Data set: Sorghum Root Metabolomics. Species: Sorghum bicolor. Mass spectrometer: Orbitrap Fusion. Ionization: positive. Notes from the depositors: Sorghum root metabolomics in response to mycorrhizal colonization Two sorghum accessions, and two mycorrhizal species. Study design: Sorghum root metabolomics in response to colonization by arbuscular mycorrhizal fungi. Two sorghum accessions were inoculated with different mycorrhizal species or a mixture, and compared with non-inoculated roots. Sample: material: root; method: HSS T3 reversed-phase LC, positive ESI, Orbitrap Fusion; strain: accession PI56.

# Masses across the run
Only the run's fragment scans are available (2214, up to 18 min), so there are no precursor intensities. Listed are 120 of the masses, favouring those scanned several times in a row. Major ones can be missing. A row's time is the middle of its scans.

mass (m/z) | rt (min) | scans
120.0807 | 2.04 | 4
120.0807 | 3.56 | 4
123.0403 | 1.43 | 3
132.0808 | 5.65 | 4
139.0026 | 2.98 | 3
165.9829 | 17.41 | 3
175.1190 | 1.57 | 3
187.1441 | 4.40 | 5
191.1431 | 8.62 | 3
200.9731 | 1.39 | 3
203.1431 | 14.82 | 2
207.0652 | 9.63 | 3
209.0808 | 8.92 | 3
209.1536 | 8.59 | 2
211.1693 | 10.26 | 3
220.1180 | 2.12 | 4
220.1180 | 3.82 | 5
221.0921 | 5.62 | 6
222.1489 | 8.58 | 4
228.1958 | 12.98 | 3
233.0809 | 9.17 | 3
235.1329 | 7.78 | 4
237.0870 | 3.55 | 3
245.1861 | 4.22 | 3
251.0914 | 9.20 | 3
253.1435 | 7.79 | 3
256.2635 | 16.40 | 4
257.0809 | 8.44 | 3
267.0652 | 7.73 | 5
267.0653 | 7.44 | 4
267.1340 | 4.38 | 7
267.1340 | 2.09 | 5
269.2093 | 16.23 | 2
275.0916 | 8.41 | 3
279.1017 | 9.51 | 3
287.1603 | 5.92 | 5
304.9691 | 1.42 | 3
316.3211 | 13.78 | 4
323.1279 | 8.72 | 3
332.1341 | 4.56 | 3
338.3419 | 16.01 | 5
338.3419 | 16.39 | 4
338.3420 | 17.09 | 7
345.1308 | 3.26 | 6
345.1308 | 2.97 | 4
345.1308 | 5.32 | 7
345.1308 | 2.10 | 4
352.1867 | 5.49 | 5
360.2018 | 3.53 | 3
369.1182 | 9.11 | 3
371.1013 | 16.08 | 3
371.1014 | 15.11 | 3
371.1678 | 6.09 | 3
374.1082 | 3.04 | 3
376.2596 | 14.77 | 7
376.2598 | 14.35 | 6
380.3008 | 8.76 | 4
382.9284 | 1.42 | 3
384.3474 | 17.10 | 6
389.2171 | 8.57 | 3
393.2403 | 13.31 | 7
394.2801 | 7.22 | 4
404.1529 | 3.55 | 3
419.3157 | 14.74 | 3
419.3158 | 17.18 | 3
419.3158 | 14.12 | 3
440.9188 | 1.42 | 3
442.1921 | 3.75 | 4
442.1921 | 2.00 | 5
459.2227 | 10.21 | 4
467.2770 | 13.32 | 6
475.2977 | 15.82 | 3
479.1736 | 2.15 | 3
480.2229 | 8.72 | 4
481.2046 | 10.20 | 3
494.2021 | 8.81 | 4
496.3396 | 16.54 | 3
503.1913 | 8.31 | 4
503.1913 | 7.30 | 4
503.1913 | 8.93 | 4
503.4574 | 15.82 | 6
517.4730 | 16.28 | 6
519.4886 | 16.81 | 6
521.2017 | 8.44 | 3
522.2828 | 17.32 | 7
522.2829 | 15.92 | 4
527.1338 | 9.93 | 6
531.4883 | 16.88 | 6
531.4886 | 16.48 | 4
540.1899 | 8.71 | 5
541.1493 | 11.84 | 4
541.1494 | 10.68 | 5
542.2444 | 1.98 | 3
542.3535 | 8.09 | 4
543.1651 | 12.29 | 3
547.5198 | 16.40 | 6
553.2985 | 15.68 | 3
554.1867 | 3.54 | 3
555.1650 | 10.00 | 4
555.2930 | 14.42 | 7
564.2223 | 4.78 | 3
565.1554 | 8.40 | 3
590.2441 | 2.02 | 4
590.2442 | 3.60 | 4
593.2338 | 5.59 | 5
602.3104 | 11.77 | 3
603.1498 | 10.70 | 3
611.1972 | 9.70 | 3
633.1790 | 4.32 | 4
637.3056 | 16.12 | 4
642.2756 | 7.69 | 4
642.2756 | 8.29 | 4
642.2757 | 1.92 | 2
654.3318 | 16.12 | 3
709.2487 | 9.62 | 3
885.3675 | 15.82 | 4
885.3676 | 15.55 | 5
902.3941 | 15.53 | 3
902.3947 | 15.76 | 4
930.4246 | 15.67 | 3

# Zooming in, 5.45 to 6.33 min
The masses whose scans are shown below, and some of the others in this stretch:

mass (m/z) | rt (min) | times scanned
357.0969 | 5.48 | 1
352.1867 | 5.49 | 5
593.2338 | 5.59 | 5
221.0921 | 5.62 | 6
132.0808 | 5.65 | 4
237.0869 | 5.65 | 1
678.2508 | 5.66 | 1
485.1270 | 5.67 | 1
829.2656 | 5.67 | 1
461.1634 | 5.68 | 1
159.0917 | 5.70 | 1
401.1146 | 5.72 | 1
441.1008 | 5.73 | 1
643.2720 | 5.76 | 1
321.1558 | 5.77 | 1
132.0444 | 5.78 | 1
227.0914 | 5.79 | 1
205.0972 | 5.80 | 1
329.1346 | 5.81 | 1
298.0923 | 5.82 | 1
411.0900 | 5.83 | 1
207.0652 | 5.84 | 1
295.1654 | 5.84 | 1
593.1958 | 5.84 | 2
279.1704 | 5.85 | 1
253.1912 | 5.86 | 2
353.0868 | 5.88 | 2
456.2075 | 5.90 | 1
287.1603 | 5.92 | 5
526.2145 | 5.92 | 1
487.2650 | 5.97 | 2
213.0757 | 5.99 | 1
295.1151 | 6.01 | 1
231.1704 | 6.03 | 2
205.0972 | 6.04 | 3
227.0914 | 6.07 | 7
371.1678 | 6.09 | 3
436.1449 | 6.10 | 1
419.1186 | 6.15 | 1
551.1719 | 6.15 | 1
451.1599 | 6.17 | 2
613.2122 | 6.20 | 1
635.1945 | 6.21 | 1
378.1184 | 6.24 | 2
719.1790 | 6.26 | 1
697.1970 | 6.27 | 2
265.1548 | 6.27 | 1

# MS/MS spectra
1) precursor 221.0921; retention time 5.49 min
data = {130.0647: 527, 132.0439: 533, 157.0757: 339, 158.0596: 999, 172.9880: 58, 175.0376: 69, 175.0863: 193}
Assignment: [M+H]+ of C11H12N2O3; best candidate, uncertain: Oxindolylalanine, NC(CC1C(=O)Nc2ccccc21)C(=O)O.
Candidates for C11H12N2O3 [M+H]+, with the chance of each:
0.56 Oxindolylalanine, NC(CC1C(=O)Nc2ccccc21)C(=O)O
0.06 O=C(O)C1CC2c3ccccc3NOC2N1
0.05 O=C(O)C1CC2(O)c3ccccc3NC2N1
0.33 none of these
Peaks:
175.0863 = C10H11N2O+ loss of CH2O2
175.0376 = C10H7O3+ loss of CH6N2
158.0596 = C10H8NO+ loss of CH5NO2
157.0757 = C10H9N2+ loss of CH2O2 + H2O
132.0439 = C8H6NO+ loss of C3H7NO2
130.0647 = C9H8N+ loss of C2H5NO3

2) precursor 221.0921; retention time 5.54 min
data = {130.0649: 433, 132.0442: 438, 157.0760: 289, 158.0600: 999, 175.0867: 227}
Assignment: [M+H]+ of C11H12N2O3; best candidate, uncertain: Oxindolylalanine, NC(CC1C(=O)Nc2ccccc21)C(=O)O.
Candidates for C11H12N2O3 [M+H]+, with the chance of each:
0.57 Oxindolylalanine, NC(CC1C(=O)Nc2ccccc21)C(=O)O
0.06 O=C(O)C1CC2c3ccccc3NOC2N1
0.05 O=C(O)C1CC2(O)c3ccccc3NC2N1
0.32 none of these
Peaks:
175.0867 = C10H11N2O+ loss of CH2O2
158.0600 = C10H8NO+ loss of CH5NO2
157.0760 = C10H9N2+ loss of CH2O2 + H2O
132.0442 = C8H6NO+ loss of C3H7NO2
130.0649 = C9H8N+ loss of C2H5NO3

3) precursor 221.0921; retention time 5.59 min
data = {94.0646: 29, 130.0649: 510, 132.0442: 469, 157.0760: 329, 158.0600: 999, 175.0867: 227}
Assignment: [M+H]+ of C11H12N2O3; best candidate, uncertain: Oxindolylalanine, NC(CC1C(=O)Nc2ccccc21)C(=O)O.
Candidates for C11H12N2O3 [M+H]+, with the chance of each:
0.56 Oxindolylalanine, NC(CC1C(=O)Nc2ccccc21)C(=O)O
0.06 O=C(O)C1CC2c3ccccc3NOC2N1
0.05 O=C(O)C1CC2(O)c3ccccc3NC2N1
0.33 none of these
Peaks:
175.0867 = C10H11N2O+ loss of CH2O2
158.0600 = C10H8NO+ loss of CH5NO2
157.0760 = C10H9N2+ loss of CH2O2 + H2O
132.0442 = C8H6NO+ loss of C3H7NO2
130.0649 = C9H8N+ loss of C2H5NO3

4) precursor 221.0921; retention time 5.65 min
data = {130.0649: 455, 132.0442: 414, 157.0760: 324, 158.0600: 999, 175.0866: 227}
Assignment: [M+H]+ of C11H12N2O3; best candidate, uncertain: Oxindolylalanine, NC(CC1C(=O)Nc2ccccc21)C(=O)O.
Candidates for C11H12N2O3 [M+H]+, with the chance of each:
0.57 Oxindolylalanine, NC(CC1C(=O)Nc2ccccc21)C(=O)O
0.06 O=C(O)C1CC2c3ccccc3NOC2N1
0.05 O=C(O)C1CC2(O)c3ccccc3NC2N1
0.32 none of these
Peaks:
175.0866 = C10H11N2O+ loss of CH2O2
158.0600 = C10H8NO+ loss of CH5NO2
157.0760 = C10H9N2+ loss of CH2O2 + H2O
132.0442 = C8H6NO+ loss of C3H7NO2
130.0649 = C9H8N+ loss of C2H5NO3

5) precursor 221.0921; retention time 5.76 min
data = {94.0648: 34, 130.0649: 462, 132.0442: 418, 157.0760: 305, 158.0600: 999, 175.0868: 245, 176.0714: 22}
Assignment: [M+H]+ of C11H12N2O3; best candidate, uncertain: Oxindolylalanine, NC(CC1C(=O)Nc2ccccc21)C(=O)O.
Candidates for C11H12N2O3 [M+H]+, with the chance of each:
0.57 Oxindolylalanine, NC(CC1C(=O)Nc2ccccc21)C(=O)O
0.06 O=C(O)C1CC2c3ccccc3NOC2N1
0.05 O=C(O)C1CC2(O)c3ccccc3NC2N1
0.32 none of these
Peaks:
175.0868 = C10H11N2O+ loss of CH2O2
158.0600 = C10H8NO+ loss of CH5NO2
157.0760 = C10H9N2+ loss of CH2O2 + H2O
132.0442 = C8H6NO+ loss of C3H7NO2
130.0649 = C9H8N+ loss of C2H5NO3

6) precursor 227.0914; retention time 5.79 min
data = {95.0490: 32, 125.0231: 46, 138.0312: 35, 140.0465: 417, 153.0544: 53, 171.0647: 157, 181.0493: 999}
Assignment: [M+H]+ of C11H14O5; a weak lead is COc1cc(C(=O)CCO)cc(OC)c1O or something close to it.
Candidates for C11H14O5 [M+H]+, with the chance of each:
0.31 COc1cc(C(=O)CCO)cc(OC)c1O
0.04 3-hydroxy-1-(3-hydroxy-4,5-dimethoxyphenyl)propan-1-one, COc1cc(C(=O)CCO)cc(O)c1OC
0.65 none of these
Peaks:
181.0493 = C9H9O4+ loss of C2H6O
171.0647 = C8H11O4+ loss of C3H4O
153.0544 = C8H9O3+ loss of C3H6O2
140.0465 = C7H8O3+•
125.0231 = C6H5O3+ loss of C5H10O2

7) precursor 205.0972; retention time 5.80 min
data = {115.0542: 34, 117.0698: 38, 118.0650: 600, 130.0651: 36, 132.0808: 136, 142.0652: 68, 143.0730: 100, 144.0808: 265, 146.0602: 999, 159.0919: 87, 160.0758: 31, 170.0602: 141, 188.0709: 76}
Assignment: Likely formula C11H12N2O2 ([M+H]+, ion C11H13N2O2+). Class: Indoles and derivatives.
Peaks:
188.0709 = C11H10NO2+ loss of NH3
170.0602 = C11H8NO+ loss of H2O + NH3
159.0919 = C10H11N2+ loss of CH2O2
146.0602 = C9H8NO+ loss of C2H5NO
144.0808 = C10H10N+ loss of CH3NO2
142.0652 = C10H8N+ loss of CH5NO2
132.0808 = C9H10N+ loss of C2H3NO2
118.0650 = C8H8N+ loss of C3H5NO2

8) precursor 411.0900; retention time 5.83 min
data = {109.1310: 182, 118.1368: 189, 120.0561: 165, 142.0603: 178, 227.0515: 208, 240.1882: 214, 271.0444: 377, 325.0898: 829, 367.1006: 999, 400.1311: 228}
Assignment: Likely formula C16H20O11 ([M+Na]+, ion C16H20NaO11+).

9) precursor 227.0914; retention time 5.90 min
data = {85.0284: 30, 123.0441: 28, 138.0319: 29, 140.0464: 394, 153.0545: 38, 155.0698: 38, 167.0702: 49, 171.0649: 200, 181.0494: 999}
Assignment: [M+H]+ of C11H14O5; a weak lead is COc1cc(C(=O)CCO)cc(OC)c1O or something close to it.
Candidates for C11H14O5 [M+H]+, with the chance of each:
0.31 COc1cc(C(=O)CCO)cc(OC)c1O
0.04 3-hydroxy-1-(3-hydroxy-4,5-dimethoxyphenyl)propan-1-one, COc1cc(C(=O)CCO)cc(O)c1OC
0.65 none of these
Peaks:
181.0494 = C9H9O4+ loss of C2H6O
171.0649 = C8H11O4+ loss of C3H4O
167.0702 = C9H11O3+ loss of C2H4O2
140.0464 = C7H8O3+•

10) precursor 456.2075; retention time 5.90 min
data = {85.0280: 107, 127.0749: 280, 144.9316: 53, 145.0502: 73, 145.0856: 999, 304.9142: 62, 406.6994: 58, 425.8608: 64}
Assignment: Likely formula C18H30O12 ([M+NH4]+, ion C18H34NO12+).
Peaks:
145.0856 = C7H13O3+
127.0749 = C7H11O2+
85.0280 = C4H5O2+

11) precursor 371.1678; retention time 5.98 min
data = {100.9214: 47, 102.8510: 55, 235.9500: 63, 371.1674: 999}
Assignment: Ion formula probably C16H28NaO8+. A better scan would help confirm this.

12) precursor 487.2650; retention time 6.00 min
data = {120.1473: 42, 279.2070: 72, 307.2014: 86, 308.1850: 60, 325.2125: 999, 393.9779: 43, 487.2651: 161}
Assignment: Ion formula probably C23H39N2O9+.

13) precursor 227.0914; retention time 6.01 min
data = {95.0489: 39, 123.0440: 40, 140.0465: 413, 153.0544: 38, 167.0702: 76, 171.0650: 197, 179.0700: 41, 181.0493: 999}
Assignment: [M+H]+ of C11H14O5; a weak lead is COc1cc(C(=O)CCO)cc(OC)c1O or something close to it.
Candidates for C11H14O5 [M+H]+, with the chance of each:
0.31 COc1cc(C(=O)CCO)cc(OC)c1O
0.04 3-hydroxy-1-(3-hydroxy-4,5-dimethoxyphenyl)propan-1-one, COc1cc(C(=O)CCO)cc(O)c1OC
0.65 none of these
Peaks:
181.0493 = C9H9O4+ loss of C2H6O
179.0700 = C10H11O3+ loss of CH4O2
171.0650 = C8H11O4+ loss of C3H4O
167.0702 = C9H11O3+ loss of C2H4O2
140.0465 = C7H8O3+•
123.0440 = C7H7O2+ loss of C4H8O3

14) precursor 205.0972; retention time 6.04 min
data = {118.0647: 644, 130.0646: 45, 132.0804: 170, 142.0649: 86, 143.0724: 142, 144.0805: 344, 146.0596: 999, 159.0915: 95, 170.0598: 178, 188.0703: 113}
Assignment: Likely formula C11H12N2O2 ([M+H]+, ion C11H13N2O2+).
Peaks:
188.0703 = C11H10NO2+ loss of NH3
170.0598 = C11H8NO+ loss of H2O + NH3
159.0915 = C10H11N2+ loss of CH2O2
146.0596 = C9H8NO+ loss of C2H5NO
144.0805 = C10H10N+ loss of CH3NO2
143.0724 = C10H9N+•
142.0649 = C10H8N+ loss of CH5NO2
132.0804 = C9H10N+ loss of C2H3NO2
130.0646 = C9H8N+ loss of C2H5NO2
118.0647 = C8H8N+ loss of C3H5NO2

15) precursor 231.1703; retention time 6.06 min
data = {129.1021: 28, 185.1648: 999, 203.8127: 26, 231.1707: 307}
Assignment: Likely formula C11H22N2O3 ([M+H]+, ion C11H23N2O3+). Class: Carboxylic acids and derivatives.
Peaks:
231.1707 = C11H23N2O3+ (precursor)
185.1648 = C10H21N2O+ loss of CH2O2

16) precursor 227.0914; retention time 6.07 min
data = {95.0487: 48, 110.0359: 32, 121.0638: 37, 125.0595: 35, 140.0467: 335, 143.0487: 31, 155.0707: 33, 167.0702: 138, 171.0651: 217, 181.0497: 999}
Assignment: [M+H]+ of C11H14O5; a weak lead is COc1cc(C(=O)CCO)cc(OC)c1O or something close to it.
Candidates for C11H14O5 [M+H]+, with the chance of each:
0.31 COc1cc(C(=O)CCO)cc(OC)c1O
0.04 3-hydroxy-1-(3-hydroxy-4,5-dimethoxyphenyl)propan-1-one, COc1cc(C(=O)CCO)cc(O)c1OC
0.65 none of these
Peaks:
181.0497 = C9H9O4+ loss of C2H6O
171.0651 = C8H11O4+ loss of C3H4O
167.0702 = C9H11O3+ loss of C2H4O2
140.0467 = C7H8O3+•
95.0487 = C6H7O+ loss of C5H8O4

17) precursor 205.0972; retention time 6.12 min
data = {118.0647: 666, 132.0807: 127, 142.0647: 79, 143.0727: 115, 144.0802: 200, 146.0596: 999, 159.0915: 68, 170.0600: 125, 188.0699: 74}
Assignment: Likely formula C11H12N2O2 ([M+H]+, ion C11H13N2O2+). Class: Indoles and derivatives.
Peaks:
188.0699 = C11H10NO2+ loss of NH3
170.0600 = C11H8NO+ loss of H2O + NH3
159.0915 = C10H11N2+ loss of CH2O2
146.0596 = C9H8NO+ loss of C2H5NO
144.0802 = C10H10N+ loss of CH3NO2
143.0727 = C10H9N+•
142.0647 = C10H8N+ loss of CH5NO2
132.0807 = C9H10N+ loss of C2H3NO2
118.0647 = C8H8N+ loss of C3H5NO2

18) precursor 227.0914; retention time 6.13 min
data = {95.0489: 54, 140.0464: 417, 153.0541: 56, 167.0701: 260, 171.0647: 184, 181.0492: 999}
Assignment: [M+H]+ of C11H14O5; a weak lead is COc1cc(C(=O)CCO)cc(OC)c1O or something close to it.
Candidates for C11H14O5 [M+H]+, with the chance of each:
0.30 COc1cc(C(=O)CCO)cc(OC)c1O
0.04 3-hydroxy-1-(3-hydroxy-4,5-dimethoxyphenyl)propan-1-one, COc1cc(C(=O)CCO)cc(O)c1OC
0.66 none of these
Peaks:
181.0492 = C9H9O4+ loss of C2H6O
171.0647 = C8H11O4+ loss of C3H4O
167.0701 = C9H11O3+ loss of C2H4O2
153.0541 = C8H9O3+ loss of C3H6O2
140.0464 = C7H8O3+•
95.0489 = C6H7O+ loss of C5H8O4

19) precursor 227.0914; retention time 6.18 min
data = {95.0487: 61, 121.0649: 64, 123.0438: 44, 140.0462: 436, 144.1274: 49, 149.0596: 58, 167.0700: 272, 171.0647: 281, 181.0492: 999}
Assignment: [M+H]+ of C11H14O5; a weak lead is COc1cc(C(=O)CCO)cc(OC)c1O or something close to it.
Candidates for C11H14O5 [M+H]+, with the chance of each:
0.30 COc1cc(C(=O)CCO)cc(OC)c1O
0.04 3-hydroxy-1-(3-hydroxy-4,5-dimethoxyphenyl)propan-1-one, COc1cc(C(=O)CCO)cc(O)c1OC
0.66 none of these
Peaks:
181.0492 = C9H9O4+ loss of C2H6O
171.0647 = C8H11O4+ loss of C3H4O
167.0700 = C9H11O3+ loss of C2H4O2
149.0596 = C9H9O2+ loss of C2H6O3
140.0462 = C7H8O3+•
123.0438 = C7H7O2+ loss of C4H8O3
121.0649 = C8H9O+ loss of C3H6O4
95.0487 = C6H7O+ loss of C5H8O4

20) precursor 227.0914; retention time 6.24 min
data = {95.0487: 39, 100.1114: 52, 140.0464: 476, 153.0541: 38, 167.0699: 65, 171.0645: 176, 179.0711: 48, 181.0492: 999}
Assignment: [M+H]+ of C11H14O5; a weak lead is COc1cc(C(=O)CCO)cc(OC)c1O or something close to it.
Candidates for C11H14O5 [M+H]+, with the chance of each:
0.31 COc1cc(C(=O)CCO)cc(OC)c1O
0.04 3-hydroxy-1-(3-hydroxy-4,5-dimethoxyphenyl)propan-1-one, COc1cc(C(=O)CCO)cc(O)c1OC
0.65 none of these
Peaks:
181.0492 = C9H9O4+ loss of C2H6O
171.0645 = C8H11O4+ loss of C3H4O
167.0699 = C9H11O3+ loss of C2H4O2
140.0464 = C7H8O3+•

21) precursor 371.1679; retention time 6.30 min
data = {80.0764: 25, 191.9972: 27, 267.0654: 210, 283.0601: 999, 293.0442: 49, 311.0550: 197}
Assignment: Ion formula C16H28NaO8+; adduct and structure open. A better scan would help confirm this. Some main peaks are unassigned, so the spectrum may be mixed.

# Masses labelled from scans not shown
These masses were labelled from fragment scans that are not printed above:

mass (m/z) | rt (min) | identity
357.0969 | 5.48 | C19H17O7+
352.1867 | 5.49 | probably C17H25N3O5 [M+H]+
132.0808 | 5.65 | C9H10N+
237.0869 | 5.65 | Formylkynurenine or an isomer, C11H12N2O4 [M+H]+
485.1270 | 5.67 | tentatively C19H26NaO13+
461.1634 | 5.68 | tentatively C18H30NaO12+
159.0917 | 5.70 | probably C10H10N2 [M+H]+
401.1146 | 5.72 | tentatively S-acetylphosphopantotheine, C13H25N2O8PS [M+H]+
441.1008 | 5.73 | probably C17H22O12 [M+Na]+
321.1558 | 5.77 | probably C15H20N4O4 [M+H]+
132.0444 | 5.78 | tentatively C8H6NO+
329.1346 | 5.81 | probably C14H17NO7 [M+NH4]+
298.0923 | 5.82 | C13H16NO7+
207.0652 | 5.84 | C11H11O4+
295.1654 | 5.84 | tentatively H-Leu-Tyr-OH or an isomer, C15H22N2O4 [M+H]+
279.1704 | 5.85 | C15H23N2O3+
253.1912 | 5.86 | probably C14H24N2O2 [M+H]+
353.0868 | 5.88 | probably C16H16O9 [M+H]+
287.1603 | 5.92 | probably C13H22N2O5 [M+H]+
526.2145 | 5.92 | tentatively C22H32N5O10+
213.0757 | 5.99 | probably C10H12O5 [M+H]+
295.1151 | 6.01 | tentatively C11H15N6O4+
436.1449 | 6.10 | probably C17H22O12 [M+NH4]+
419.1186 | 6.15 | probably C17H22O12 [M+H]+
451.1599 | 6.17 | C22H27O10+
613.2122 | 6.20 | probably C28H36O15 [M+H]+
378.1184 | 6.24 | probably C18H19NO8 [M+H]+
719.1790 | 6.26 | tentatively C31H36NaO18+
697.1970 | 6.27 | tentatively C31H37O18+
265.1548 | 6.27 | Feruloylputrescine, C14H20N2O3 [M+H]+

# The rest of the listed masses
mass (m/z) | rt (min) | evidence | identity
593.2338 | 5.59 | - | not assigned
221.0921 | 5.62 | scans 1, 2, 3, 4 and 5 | tentatively Oxindolylalanine, C11H12N2O3 [M+H]+
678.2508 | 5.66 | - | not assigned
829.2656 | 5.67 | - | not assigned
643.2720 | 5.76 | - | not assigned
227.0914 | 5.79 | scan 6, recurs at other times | tentatively COc1cc(C(=O)CCO)cc(OC)c1O or an isomer, C11H14O5 [M+H]+ (perhaps background, or a peak's tail)
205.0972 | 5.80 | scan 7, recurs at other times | probably C11H12N2O2 [M+H]+ (perhaps background, or a peak's tail)
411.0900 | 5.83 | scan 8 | probably C16H20O11 [M+Na]+
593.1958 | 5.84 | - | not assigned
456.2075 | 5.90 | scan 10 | probably C18H30O12 [M+NH4]+
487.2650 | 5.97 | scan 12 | tentatively C23H39N2O9+
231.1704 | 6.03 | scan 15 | probably C11H22N2O3 [M+H]+
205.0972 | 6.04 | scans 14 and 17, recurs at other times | probably C11H12N2O2 [M+H]+ (perhaps background, or a peak's tail)
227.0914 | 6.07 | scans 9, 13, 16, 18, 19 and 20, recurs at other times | tentatively COc1cc(C(=O)CCO)cc(OC)c1O or an isomer, C11H14O5 [M+H]+ (perhaps background, or a peak's tail)
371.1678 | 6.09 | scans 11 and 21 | tentatively C16H28NaO8+
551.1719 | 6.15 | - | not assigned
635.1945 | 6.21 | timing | probably [M+Na]+ of the molecule that gives 613.2122 (C28H36O15)

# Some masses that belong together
- At 6.20 min, 2 masses probably come from one molecule, C28H36O15: 613.2122 [M+H]+ and 635.1945 [M+Na]+.